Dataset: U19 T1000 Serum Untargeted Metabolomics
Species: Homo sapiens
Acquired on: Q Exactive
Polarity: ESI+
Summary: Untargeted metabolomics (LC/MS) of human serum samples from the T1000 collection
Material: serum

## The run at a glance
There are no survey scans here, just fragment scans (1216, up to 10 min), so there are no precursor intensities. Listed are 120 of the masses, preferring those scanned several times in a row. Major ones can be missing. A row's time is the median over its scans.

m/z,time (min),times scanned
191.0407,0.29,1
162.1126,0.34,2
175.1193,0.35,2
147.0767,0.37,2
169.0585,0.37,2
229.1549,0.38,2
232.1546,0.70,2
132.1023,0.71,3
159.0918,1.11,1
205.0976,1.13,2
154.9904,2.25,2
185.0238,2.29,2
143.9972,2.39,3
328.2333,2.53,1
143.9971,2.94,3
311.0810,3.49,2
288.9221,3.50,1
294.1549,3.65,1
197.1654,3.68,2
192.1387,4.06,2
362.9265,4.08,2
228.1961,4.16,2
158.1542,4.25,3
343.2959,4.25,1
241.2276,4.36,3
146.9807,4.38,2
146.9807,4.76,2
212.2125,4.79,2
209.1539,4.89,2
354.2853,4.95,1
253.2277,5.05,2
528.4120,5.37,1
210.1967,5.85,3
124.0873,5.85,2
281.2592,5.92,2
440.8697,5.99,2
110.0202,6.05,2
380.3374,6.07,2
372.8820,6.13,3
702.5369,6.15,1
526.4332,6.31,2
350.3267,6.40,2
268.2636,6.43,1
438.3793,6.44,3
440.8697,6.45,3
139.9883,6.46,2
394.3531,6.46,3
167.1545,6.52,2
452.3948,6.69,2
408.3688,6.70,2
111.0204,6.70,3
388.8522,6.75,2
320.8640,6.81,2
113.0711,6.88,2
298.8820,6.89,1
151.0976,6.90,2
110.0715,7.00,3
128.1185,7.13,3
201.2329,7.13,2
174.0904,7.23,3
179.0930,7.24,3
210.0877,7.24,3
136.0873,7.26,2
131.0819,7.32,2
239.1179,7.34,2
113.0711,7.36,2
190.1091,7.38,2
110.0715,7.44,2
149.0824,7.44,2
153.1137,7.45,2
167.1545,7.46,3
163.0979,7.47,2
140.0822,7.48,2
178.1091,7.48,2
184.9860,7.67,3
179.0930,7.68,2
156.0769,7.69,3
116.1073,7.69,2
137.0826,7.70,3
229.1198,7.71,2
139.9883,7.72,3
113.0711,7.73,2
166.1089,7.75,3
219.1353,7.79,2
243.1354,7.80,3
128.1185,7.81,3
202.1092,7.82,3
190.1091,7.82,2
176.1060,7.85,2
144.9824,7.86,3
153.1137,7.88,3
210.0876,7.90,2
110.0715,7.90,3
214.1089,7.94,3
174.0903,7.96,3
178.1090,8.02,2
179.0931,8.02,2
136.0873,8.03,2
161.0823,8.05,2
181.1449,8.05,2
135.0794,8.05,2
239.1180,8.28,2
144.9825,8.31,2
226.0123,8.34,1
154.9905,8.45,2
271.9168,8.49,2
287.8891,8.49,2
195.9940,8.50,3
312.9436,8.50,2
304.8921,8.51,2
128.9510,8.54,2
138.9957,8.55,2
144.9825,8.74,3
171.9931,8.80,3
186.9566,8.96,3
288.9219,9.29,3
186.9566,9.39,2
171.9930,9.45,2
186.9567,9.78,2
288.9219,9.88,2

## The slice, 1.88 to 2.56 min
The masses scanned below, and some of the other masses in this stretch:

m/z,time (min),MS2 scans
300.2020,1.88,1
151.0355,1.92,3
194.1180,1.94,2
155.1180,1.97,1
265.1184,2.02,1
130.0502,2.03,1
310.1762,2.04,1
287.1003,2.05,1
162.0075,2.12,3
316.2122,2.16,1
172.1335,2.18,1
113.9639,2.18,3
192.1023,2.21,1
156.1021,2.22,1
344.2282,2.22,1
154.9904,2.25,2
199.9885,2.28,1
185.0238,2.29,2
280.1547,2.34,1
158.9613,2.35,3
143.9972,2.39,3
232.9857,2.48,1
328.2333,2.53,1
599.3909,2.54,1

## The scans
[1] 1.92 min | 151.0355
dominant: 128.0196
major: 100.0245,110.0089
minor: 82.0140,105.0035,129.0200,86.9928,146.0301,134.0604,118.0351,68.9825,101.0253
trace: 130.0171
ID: Reads as magnesium adduct ion (MgC5H7N2O2+).

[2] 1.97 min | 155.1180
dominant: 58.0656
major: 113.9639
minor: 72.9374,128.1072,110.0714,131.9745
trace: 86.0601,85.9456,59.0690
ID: Ion C8H15N2O+, likely [M+H]+ of C8H14N2O; structure open.
Candidates for C8H14N2O [M+H]+, with the chance of each: N-(2-cyanopropan-2-yl)-2-methylpropanamide, CC(C)C(=O)NC(C)(C)C#N, p=0.09; N-(1-cyanopropyl)butanamide, CCCC(=O)NC(C#N)CC, p=0.07; N-(1-cyanopropyl)-2-methylpropanamide, CCC(C#N)NC(=O)C(C)C, p=0.06; none of these, p=0.78
Annotated peaks: 128.1072 C7H14NO+ loss of HCN; 86.0601 C4H8NO+ loss of C4H7N; 58.0656 C3H8N+ loss of C5H7NO

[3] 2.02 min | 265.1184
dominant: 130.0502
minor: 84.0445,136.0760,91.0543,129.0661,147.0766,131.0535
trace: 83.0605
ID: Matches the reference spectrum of Phenylacetylglutamine. Formula C13H16N2O4, ion [M+H]+, structure NC(=O)CCC(NC(=O)Cc1ccccc1)C(=O)O. Class: Organic acids and derivatives > Carboxylic acids and derivatives.
Annotated peaks: 147.0766 C5H11N2O3+; 136.0760 C8H10NO+; 130.0502 C5H8NO3+; 129.0661 C5H9N2O2+; 91.0543 C7H7+ benzyl/tropylium; 84.0445 C4H6NO+; 83.0605 C4H7N2+

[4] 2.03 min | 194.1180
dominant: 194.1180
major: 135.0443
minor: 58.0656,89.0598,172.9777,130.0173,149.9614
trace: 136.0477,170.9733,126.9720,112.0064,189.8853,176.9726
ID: Best ion formula, uncertain: C11H16NO2+.
Candidates for C11H16NO2 [M]+, with the chance of each: (3-carboxyphenyl)methyl-trimethylazanium, C[N+](C)(C)Cc1cccc(C(=O)O)c1, p=0.40; (4-carboxyphenyl)methyl-trimethylazanium, C[N+](C)(C)Cc1ccc(C(=O)O)cc1, p=0.05; none of these, p=0.55
Annotated peaks: 194.1180 C11H16NO2+ (precursor); 135.0443 C8H7O2+ loss of C3H9N; 58.0656 C3H8N+

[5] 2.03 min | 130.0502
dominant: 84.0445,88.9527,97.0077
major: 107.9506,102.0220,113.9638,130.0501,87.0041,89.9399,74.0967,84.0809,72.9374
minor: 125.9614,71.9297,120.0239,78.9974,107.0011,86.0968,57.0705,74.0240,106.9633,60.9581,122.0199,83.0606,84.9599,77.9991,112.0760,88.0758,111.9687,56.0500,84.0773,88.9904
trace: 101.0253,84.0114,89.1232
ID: Ion formula C5H8NO3+; adduct and structure open. Possibly formed in the source. Some main peaks are unassigned, so the spectrum may be mixed.

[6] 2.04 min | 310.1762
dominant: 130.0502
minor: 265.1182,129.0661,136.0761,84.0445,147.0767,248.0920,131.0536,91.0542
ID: Best ion formula, uncertain: C15H24N3O4+. Likely class: Carboxylic acids and derivatives.
Annotated peaks: 265.1182 C13H17N2O4+ loss of C2H7N; 147.0767 C5H11N2O3+; 136.0761 C8H10NO+; 130.0502 C5H8NO3+; 129.0661 C5H9N2O2+; 91.0542 C7H7+; 84.0445 C4H6NO+

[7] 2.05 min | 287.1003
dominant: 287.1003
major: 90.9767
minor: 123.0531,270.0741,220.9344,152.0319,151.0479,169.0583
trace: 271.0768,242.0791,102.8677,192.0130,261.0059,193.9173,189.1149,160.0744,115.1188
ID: Appears at about the same time as scan 3, and together they fit one molecule, C13H16N2O4, as [M+H]+ there and [M+Na]+ here. Phenylacetylglutamine, NC(=O)CCC(NC(=O)Cc1ccccc1)C(=O)O; C13H16N2O4, [M+Na]+. No standard was run.

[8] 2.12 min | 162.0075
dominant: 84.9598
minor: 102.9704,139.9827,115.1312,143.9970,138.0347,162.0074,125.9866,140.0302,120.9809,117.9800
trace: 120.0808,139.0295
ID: Likely inorganic or metal-containing ion.

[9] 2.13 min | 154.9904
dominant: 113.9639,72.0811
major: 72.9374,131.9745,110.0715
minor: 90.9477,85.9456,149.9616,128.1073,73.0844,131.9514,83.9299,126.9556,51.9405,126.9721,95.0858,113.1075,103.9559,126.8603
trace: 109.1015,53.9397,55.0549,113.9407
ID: Reads as iron adduct ion (FeC4H7N2O+).

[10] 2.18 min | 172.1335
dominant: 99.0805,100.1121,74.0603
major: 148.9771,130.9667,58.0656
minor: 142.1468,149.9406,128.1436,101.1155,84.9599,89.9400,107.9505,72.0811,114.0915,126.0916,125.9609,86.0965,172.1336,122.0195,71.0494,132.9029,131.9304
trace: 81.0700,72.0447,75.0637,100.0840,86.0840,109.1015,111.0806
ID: Ion C9H18NO2+, likely [M+H]+ of C9H17NO2; structure open.
Annotated peaks: 172.1336 C9H18NO2+ (precursor); 128.1436 C8H18N+ loss of CO2; 126.0916 C7H12NO+ loss of C2H6O; 114.0915 C6H12NO+ loss of C3H6O; 111.0806 C7H11O+ loss of C2H7NO; 109.1015 C8H13+ loss of CH5NO2; 100.1121 C6H14N+ loss of C3H4O2; 99.0805 C6H11O+ loss of C3H7NO; 86.0965 C5H12N+ loss of C4H6O2; 81.0700 C6H9+ loss of C3H9NO2; 74.0603 C3H8NO+ loss of C6H10O; 72.0811 C4H10N+; 72.0447 C3H6NO+; 71.0494 C4H7O+; 58.0656 C3H8N+

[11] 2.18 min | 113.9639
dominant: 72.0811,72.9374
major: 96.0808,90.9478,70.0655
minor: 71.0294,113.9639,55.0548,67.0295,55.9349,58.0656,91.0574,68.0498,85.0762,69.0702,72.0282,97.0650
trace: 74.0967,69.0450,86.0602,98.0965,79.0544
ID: Reads as iron adduct ion (FeC2H4NO+). This scan alone may not settle the call.

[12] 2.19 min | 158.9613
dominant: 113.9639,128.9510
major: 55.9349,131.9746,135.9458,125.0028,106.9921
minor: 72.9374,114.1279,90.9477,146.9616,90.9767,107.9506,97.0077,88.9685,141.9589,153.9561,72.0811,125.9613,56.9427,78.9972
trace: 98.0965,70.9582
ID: Likely salt cluster ion.

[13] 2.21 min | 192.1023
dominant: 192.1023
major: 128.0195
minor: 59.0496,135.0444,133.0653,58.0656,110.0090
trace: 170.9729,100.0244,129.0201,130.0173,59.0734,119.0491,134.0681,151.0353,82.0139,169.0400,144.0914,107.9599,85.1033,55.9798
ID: Ion formula C11H14NO2+; adduct and structure open. This ion alone may not settle the call.
Annotated peaks: 192.1023 C11H14NO2+ (precursor); 135.0444 C8H7O2+ loss of C3H7N; 133.0653 C9H9O+ loss of C2H5NO; 119.0491 C8H7O+ loss of C3H7NO; 59.0496 C3H7O+; 58.0656 C3H8N+

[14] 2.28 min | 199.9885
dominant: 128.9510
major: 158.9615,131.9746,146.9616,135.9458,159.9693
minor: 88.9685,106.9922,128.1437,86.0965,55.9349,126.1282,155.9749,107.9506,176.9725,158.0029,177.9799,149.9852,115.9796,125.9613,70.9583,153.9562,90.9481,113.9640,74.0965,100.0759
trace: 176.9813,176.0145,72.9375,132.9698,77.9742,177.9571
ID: Likely inorganic or metal-containing ion.

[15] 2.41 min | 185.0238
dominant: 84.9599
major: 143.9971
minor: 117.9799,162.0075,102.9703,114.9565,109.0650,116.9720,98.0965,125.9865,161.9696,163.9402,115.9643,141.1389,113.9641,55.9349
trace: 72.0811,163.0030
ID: Likely inorganic or metal-containing ion.

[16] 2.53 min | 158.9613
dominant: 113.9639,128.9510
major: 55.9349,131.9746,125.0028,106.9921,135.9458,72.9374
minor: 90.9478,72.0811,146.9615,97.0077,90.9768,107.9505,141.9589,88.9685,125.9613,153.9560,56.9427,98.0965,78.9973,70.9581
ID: Likely salt cluster ion.

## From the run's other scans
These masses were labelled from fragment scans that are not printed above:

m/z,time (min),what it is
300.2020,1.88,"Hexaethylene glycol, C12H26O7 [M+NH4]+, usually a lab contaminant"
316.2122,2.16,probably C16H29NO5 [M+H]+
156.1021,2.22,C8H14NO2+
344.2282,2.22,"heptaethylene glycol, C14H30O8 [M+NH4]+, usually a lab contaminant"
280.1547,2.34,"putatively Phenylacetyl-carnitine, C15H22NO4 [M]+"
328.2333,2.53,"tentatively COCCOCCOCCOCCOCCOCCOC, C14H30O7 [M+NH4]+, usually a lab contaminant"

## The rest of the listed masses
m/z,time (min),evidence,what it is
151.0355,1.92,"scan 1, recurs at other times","probably a magnesium adduct ion (perhaps background, or a peak's tail)"
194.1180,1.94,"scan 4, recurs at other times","tentatively C11H16NO2+ (perhaps background, or a peak's tail)"
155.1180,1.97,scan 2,probably C8H14N2O [M+H]+
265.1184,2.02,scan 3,"putatively Phenylacetylglutamine, C13H16N2O4 [M+H]+"
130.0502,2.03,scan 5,probably C5H8NO3+ (the spectrum may be mixed)
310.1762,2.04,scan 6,tentatively C15H24N3O4+
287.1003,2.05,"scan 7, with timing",probably [M+Na]+ of the molecule that gives 265.1184 (putatively Phenylacetylglutamine)
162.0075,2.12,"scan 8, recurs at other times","probably an inorganic or metal-containing ion (perhaps background, or a peak's tail)"
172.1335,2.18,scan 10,probably C9H17NO2 [M+H]+
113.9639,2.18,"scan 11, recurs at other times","probably an iron adduct ion (perhaps background, or a peak's tail)"
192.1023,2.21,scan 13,probably C11H14NO2+
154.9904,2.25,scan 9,probably an iron adduct ion
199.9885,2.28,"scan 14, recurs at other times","probably an inorganic or metal-containing ion (perhaps background, or a peak's tail)"
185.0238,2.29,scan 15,probably an inorganic or metal-containing ion
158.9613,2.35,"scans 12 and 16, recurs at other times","probably a salt cluster ion (perhaps background, or a peak's tail)"
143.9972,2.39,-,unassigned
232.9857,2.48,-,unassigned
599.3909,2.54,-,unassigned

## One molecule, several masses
- At 2.02 min, 2 masses probably come from one molecule, putatively Phenylacetylglutamine (C13H16N2O4): 265.1184 [M+H]+ and 287.1003 [M+Na]+.